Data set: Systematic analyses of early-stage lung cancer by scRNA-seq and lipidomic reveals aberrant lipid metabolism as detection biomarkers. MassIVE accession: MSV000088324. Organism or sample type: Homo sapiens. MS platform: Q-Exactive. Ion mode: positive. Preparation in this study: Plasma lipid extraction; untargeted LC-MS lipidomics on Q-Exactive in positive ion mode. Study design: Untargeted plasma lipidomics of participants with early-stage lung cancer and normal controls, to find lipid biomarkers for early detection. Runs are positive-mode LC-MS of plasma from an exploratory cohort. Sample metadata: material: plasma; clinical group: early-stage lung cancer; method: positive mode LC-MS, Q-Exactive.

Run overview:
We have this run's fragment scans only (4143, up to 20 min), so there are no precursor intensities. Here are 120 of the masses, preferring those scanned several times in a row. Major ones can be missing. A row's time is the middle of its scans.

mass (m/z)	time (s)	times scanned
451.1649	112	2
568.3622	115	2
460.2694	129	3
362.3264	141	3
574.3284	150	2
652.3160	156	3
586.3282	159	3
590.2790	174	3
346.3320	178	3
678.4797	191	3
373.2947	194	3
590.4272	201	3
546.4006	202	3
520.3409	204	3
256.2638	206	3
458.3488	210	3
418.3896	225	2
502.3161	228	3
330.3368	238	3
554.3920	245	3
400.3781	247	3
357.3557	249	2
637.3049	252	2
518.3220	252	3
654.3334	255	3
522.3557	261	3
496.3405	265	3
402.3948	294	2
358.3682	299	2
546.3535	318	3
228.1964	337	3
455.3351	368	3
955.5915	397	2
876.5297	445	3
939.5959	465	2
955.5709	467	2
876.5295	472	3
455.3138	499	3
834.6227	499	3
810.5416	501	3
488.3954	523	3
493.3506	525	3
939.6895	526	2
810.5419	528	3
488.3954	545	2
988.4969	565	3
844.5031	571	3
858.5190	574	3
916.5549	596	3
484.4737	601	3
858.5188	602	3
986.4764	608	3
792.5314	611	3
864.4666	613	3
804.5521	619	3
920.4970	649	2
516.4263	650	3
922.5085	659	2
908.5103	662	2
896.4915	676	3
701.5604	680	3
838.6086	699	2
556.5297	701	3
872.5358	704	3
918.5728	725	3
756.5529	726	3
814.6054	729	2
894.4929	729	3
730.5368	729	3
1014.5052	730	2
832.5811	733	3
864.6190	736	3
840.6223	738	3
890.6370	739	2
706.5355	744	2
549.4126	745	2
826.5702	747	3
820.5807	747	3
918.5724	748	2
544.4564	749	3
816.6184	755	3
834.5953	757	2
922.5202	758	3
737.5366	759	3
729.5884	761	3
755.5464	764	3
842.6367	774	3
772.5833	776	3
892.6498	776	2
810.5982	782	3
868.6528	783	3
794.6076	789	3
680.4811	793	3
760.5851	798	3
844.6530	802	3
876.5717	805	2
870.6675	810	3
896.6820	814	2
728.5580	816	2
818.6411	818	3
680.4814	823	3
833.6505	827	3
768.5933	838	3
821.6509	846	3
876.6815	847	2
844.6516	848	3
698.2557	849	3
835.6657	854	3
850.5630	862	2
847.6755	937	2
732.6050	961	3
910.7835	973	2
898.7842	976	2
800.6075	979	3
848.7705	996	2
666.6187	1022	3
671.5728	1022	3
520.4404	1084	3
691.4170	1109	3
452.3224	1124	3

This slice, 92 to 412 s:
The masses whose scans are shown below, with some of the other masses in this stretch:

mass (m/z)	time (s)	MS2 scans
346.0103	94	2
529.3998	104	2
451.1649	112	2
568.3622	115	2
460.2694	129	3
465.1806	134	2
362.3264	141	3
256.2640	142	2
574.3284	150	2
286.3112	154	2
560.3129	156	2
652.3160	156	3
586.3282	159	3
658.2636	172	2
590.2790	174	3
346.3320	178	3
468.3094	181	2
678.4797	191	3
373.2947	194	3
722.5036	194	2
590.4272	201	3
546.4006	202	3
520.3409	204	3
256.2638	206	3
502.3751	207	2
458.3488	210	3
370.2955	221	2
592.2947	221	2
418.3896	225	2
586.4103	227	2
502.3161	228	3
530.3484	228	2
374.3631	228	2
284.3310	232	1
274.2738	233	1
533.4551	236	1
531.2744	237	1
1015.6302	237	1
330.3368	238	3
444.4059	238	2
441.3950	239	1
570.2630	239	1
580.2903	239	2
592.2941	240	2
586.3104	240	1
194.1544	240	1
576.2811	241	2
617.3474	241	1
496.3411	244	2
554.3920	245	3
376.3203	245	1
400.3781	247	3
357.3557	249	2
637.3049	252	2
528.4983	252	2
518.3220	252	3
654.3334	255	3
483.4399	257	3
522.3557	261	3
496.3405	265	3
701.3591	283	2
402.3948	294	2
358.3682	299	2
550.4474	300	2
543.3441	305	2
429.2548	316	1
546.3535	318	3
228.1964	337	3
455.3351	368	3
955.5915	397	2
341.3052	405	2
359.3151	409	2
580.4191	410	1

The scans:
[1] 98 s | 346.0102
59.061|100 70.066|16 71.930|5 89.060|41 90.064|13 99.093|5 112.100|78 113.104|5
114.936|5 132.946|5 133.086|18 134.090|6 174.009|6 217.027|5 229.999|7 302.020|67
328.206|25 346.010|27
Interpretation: Mass differences fit CO2 to 302.020. Small ions: 99.093 C5H11N2+, 89.060 C4H9O2+, 70.066 C4H8N+, 59.061 C2H7N2+. No confident formula. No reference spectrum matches.

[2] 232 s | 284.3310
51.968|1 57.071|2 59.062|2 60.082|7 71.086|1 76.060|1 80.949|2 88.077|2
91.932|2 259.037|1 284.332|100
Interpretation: The ion is C19H42N+. This scan alone may not settle the call.

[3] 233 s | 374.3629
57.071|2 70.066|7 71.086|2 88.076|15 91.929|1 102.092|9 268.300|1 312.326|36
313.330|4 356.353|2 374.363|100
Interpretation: [M+H]+ of C22H47NO3; a weak lead is 2-[hexadecyl-[2-(2-hydroxyethoxy)ethyl]amino]ethanol, CCCCCCCCCCCCCCCCN(CCO)CCOCCO or something close to it. Estimated probability 0.62.
Fragment ions: 374.363 C22H48NO3+ (precursor); 356.353 C22H46NO2+ loss of H2O; 312.326 C20H42NO+ loss of C2H6O2; 102.092 C5H12NO+; 88.076 C4H10NO+; 71.086 C5H11+; 70.066 C4H8N+; 57.071 C4H9+

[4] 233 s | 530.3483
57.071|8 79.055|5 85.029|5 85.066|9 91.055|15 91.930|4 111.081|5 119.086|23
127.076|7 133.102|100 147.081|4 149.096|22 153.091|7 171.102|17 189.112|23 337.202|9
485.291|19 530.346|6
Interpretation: Ion C31H48NO6+, likely [M+NH4]+ of C31H44O6; structure open. Estimated probability 0.89.
Fragment ions: 530.346 C31H48NO6+ (precursor); 485.291 C29H41O6+ loss of C2H7N; 337.202 C19H29O5+; 189.112 C9H17O4+; 171.102 C9H15O3+; 153.091 C9H13O2+; 149.096 C10H13O+; 147.081 C10H11O+; 133.102 C10H13+; 127.076 C7H11O2+; 119.086 C9H11+; 111.081 C7H11O+; 91.055 C7H7+; 85.066 C5H9O+; 85.029 C4H5O2+; 79.055 C6H7+; 57.071 C4H9+

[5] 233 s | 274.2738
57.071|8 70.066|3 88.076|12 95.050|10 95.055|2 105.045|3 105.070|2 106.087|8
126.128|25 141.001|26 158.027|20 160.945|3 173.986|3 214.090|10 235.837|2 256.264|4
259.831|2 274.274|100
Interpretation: The ion is C16H36NO2+.

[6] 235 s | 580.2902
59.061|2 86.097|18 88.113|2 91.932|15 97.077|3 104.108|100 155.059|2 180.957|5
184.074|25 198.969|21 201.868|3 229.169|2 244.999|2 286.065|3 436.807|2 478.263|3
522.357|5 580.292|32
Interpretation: Small ions: 104.108 C5H14NO+, 86.097 C5H12N+. No confident formula. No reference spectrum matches.

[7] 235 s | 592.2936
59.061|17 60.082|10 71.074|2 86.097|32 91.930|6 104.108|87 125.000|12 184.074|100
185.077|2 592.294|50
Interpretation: Small ions: 104.108 C5H14NO+, 86.097 C5H12N+, 60.082 C3H10N+, 59.061 C2H7N2+. No confident formula. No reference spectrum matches.

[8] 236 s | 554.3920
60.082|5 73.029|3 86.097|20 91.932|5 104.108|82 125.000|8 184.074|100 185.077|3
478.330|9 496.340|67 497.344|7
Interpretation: Ion C26H57N3O7P+, likely [M+NH4]+ of C26H53N2O7P; structure open. Estimated probability 0.72.
Fragment ions: 496.340 C24H51NO7P+ loss of C2H6N2; 478.330 C24H49NO6P+ loss of C2H8N2O; 104.108 C5H14NO+; 86.097 C5H12N+; 60.082 C3H10N+

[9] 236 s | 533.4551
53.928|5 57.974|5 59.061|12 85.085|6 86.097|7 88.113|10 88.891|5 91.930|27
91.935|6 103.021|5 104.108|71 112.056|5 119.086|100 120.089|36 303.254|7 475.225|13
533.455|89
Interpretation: The ion is C32H62NaO4+. This ion alone may not settle the call.

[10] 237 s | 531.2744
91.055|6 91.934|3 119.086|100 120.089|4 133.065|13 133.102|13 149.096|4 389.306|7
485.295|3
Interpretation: Small ions: 133.102 C10H13+, 119.086 C9H11+, 91.055 C7H7+. Candidate ion formulas, none certain: C25H43N2O8S+, score 0.08. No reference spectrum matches.

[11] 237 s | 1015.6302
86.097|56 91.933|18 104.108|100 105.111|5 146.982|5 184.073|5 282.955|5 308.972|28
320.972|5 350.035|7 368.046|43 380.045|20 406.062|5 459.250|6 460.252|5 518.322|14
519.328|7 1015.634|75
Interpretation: Small ions: 104.108 C5H14NO+, 86.097 C5H12N+. No confident formula. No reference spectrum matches.

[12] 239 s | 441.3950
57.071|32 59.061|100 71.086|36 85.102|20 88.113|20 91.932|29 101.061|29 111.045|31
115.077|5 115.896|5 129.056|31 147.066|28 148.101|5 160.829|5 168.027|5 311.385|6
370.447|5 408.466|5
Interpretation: Ion C27H53O4+, likely [M+H]+ of C27H52O4; structure open. Estimated probability 0.88. Likely class: Fatty Acyls.
Fragment ions: 147.066 C6H11O4+; 129.056 C6H9O3+; 115.077 C6H11O2+; 111.045 C6H7O2+; 101.061 C5H9O2+; 85.102 C6H13+; 71.086 C5H11+; 57.071 C4H9+
Chance of each structure for C27H52O4 [M+H]+: CCCCCCCCCCCCCOC(=O)CCCCC(=O)OCCCCCCCC (in silico): 0.14; not listed: 0.86

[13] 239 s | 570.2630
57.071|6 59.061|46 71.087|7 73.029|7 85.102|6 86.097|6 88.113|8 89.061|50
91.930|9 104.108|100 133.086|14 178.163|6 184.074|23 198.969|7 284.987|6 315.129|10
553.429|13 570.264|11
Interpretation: Small ions: 104.108 C5H14NO+, 89.061 C4H9O2+, 88.113 C5H14N+, 86.097 C5H12N+, 85.102 C6H13+, 73.029 C3H5O2+, 71.087 C5H11+, 59.061 C2H7N2+, 57.071 C4H9+. No confident formula. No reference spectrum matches.

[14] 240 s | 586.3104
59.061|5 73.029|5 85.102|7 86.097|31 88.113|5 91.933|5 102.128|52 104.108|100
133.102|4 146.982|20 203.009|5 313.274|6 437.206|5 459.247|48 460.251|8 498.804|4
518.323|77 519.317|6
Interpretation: Small ions: 104.108 C5H14NO+, 102.128 C6H16N+, 88.113 C5H14N+, 86.097 C5H12N+, 85.102 C6H13+, 73.029 C3H5O2+. No confident formula. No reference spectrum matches.

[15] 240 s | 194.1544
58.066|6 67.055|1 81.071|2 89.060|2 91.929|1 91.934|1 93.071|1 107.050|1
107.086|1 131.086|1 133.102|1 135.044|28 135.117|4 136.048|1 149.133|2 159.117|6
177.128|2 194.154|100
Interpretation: Ion C12H20NO+, likely [M+H]+ of C12H19NO; structure open.

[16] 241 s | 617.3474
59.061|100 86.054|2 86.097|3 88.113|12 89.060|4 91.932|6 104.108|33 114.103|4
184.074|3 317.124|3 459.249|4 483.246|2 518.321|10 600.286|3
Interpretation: Small ions: 104.108 C5H14NO+, 88.113 C5H14N+, 59.061 C2H7N2+. No confident formula. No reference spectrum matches.

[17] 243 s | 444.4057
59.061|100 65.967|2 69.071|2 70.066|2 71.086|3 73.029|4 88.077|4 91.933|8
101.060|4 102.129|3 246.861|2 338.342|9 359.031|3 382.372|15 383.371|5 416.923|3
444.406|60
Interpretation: Best ion formula, uncertain: C26H54NO4+. This spectrum alone may not be enough to confirm it. Much of the strong signal is not assigned to this ion.

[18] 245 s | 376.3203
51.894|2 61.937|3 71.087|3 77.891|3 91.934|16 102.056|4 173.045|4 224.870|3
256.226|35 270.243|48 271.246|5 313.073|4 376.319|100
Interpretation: Small ions: 102.056 C4H8NO2+, 71.087 C5H11+. No confident formula. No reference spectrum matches.

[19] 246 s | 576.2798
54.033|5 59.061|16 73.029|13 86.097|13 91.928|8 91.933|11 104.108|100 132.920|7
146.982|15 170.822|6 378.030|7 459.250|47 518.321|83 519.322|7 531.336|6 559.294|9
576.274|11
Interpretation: Small ions: 104.108 C5H14NO+, 86.097 C5H12N+, 73.029 C3H5O2+, 59.061 C2H7N2+. No confident formula. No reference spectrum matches.

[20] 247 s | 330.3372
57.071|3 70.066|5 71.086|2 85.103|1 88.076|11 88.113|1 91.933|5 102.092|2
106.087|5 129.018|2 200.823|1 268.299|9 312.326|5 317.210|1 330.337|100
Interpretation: The ion is C20H44NO2+. Estimated probability 1.00.
Fragment ions: 330.337 C20H44NO2+ (precursor); 312.326 C20H42NO+ loss of H2O; 85.103 C6H13+; 71.086 C5H11+; 57.071 C4H9+

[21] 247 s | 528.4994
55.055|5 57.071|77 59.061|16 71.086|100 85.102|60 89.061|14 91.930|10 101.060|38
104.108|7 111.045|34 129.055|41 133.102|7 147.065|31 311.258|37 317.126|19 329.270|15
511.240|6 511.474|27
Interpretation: The ion is C32H66NO4+. Estimated probability 1.00. Likely class: Fatty Acyls.
Fragment ions: 511.474 C32H63O4+ loss of NH3; 329.270 C19H37O4+; 147.065 C6H11O4+; 133.102 C10H13+; 129.055 C6H9O3+; 111.045 C6H7O2+; 101.060 C5H9O2+; 85.102 C6H13+; 71.086 C5H11+; 57.071 C4H9+; 55.055 C4H7+

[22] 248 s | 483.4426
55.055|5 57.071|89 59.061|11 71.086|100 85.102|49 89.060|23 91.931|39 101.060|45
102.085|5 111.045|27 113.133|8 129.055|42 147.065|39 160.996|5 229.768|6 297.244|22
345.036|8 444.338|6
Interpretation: Ion C30H59O4+, likely [M+H]+ of C30H58O4; structure open. Estimated probability 0.96.
Fragment ions: 297.244 C18H33O3+; 147.065 C6H11O4+; 129.055 C6H9O3+; 113.133 C8H17+; 111.045 C6H7O2+; 101.060 C5H9O2+; 85.102 C6H13+; 71.086 C5H11+; 57.071 C4H9+; 55.055 C4H7+
Chance of each structure for C30H58O4 [M+H]+: bis(10-methylundecyl) hexanedioate, CC(C)CCCCCCCCCOC(=O)CCCCC(=O)OCCCCCCCCCC(C)C: 0.24; didodecyl hexanedioate, CCCCCCCCCCCCOC(=O)CCCCC(=O)OCCCCCCCCCCCC: 0.09; bis(2-ethyldecyl) hexanedioate, CCCCCCCCC(CC)COC(=O)CCCCC(=O)OCC(CC)CCCCCCCC: 0.05; bis(2-butyloctyl) hexanedioate, CCCCCCC(CCCC)COC(=O)CCCCC(=O)OCC(CCCC)CCCCCC: 0.04; not listed: 0.58

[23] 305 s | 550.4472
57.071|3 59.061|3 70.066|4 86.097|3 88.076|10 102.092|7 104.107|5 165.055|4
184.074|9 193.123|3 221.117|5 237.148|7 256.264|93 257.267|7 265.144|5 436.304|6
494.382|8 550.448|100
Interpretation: Candidate ion formulas, none certain: C33H60NO5+, score 0.79. If C33H60NO5+: assigned ions: 494.382 C29H52NO5+, 436.304 C25H42NO5+, 265.144 C15H21O4+, 256.264 C16H34NO+, 237.148 C14H21O3+, 221.117 C13H17O3+. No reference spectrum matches.

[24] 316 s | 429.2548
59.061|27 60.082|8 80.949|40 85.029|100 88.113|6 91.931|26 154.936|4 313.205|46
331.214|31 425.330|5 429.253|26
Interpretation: Small ions: 88.113 C5H14N+, 85.029 C4H5O2+, 60.082 C3H10N+, 59.061 C2H7N2+. No confident formula. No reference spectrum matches.

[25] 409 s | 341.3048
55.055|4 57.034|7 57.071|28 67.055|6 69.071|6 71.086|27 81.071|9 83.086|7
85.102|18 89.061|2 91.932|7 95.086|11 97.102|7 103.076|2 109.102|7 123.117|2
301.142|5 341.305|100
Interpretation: Lipid MG 18:0 (C21H42O4, [M+H-H2O]+); chains and positions are not fixed. Estimated probability 0.92.
Fragment ions: 341.305 C21H41O3+ (precursor); 123.117 C9H15+; 109.102 C8H13+; 103.076 C5H11O2+; 97.102 C7H13+; 95.086 C7H11+; 85.102 C6H13+; 83.086 C6H11+; 81.071 C6H9+; 71.086 C5H11+; 69.071 C5H9+; 67.055 C5H7+; 57.071 C4H9+; 57.034 C3H5O+; 55.055 C4H7+

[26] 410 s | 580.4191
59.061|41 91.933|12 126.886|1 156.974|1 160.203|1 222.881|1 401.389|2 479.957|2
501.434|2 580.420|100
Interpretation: The ion is C31H59NNaO7+. This ion alone may not settle the call.

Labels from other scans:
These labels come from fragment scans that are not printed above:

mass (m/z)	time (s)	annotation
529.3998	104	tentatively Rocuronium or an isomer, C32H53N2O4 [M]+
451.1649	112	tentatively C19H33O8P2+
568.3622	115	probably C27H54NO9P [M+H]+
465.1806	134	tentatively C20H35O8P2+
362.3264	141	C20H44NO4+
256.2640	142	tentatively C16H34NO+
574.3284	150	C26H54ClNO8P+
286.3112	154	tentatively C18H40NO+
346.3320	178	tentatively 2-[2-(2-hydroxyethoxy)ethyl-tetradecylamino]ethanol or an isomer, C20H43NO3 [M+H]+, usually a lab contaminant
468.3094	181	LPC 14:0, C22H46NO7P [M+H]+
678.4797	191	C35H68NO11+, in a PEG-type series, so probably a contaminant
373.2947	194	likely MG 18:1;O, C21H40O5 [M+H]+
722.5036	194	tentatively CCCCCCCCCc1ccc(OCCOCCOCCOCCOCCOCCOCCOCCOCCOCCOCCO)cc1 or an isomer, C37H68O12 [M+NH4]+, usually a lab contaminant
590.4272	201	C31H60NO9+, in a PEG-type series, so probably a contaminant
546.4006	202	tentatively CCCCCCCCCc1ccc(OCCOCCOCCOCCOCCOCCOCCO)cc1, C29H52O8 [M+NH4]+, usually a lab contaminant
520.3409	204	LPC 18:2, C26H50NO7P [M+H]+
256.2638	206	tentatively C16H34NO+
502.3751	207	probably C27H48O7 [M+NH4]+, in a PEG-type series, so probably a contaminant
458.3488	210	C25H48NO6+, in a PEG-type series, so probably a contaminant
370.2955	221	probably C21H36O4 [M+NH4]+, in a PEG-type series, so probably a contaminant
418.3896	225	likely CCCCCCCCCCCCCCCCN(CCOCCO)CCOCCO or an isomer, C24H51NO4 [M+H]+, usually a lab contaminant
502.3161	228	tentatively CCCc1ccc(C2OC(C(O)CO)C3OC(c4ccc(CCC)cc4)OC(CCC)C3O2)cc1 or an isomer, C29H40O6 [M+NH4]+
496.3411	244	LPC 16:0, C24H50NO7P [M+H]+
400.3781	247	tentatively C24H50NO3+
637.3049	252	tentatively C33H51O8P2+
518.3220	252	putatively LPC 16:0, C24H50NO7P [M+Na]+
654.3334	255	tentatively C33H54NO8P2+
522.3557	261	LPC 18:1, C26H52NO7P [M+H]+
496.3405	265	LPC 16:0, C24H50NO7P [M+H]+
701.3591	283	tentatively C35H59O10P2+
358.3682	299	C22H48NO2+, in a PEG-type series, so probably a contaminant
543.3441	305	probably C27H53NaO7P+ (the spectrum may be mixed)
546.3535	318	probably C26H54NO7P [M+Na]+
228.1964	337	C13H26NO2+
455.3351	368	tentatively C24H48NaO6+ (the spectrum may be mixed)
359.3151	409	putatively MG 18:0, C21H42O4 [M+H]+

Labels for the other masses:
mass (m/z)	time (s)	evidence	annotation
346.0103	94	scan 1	not assigned
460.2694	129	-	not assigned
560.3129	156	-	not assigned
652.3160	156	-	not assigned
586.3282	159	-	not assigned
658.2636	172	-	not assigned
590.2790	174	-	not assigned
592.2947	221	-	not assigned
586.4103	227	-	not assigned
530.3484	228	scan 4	probably C31H44O6 [M+NH4]+
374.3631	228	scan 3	tentatively 2-[hexadecyl-[2-(2-hydroxyethoxy)ethyl]amino]ethanol or an isomer, C22H47NO3 [M+H]+, usually a lab contaminant
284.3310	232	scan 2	probably C19H42N+
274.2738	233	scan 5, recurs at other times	probably C16H36NO2+ (perhaps background, or a peak's tail)
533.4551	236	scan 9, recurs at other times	probably C32H62NaO4+ (perhaps background, or a peak's tail)
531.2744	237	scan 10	not assigned
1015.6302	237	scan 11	not assigned
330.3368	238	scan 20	C20H44NO2+
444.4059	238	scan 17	tentatively C26H54NO4+ (the spectrum may be mixed)
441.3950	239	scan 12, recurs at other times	probably C27H52O4 [M+H]+ (perhaps background, or a peak's tail)
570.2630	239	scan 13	not assigned
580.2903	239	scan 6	not assigned
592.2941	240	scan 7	not assigned
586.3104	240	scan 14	not assigned
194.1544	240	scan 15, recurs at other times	probably C12H19NO [M+H]+ (perhaps background, or a peak's tail)
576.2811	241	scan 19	not assigned
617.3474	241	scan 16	not assigned
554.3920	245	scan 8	probably C26H53N2O7P [M+NH4]+
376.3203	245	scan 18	not assigned
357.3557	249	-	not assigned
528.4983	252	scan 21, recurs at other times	C32H66NO4+ (perhaps background, or a peak's tail)
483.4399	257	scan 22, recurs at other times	probably C30H58O4 [M+H]+ (perhaps background, or a peak's tail)
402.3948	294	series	likely an ethoxylated polymer, one of a series 44.026 Da apart in neutral mass
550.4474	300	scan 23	not assigned
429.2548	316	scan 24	not assigned
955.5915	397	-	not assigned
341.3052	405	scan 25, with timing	probably [M+H-H2O]+ of the molecule that gives 359.3151 (putatively MG 18:0)
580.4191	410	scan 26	probably C31H59NNaO7+

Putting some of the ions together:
- At 409 s, 2 masses probably come from one molecule, putatively MG 18:0 (C21H42O4): 359.3151 [M+H]+ and 341.3052 [M+H-H2O]+.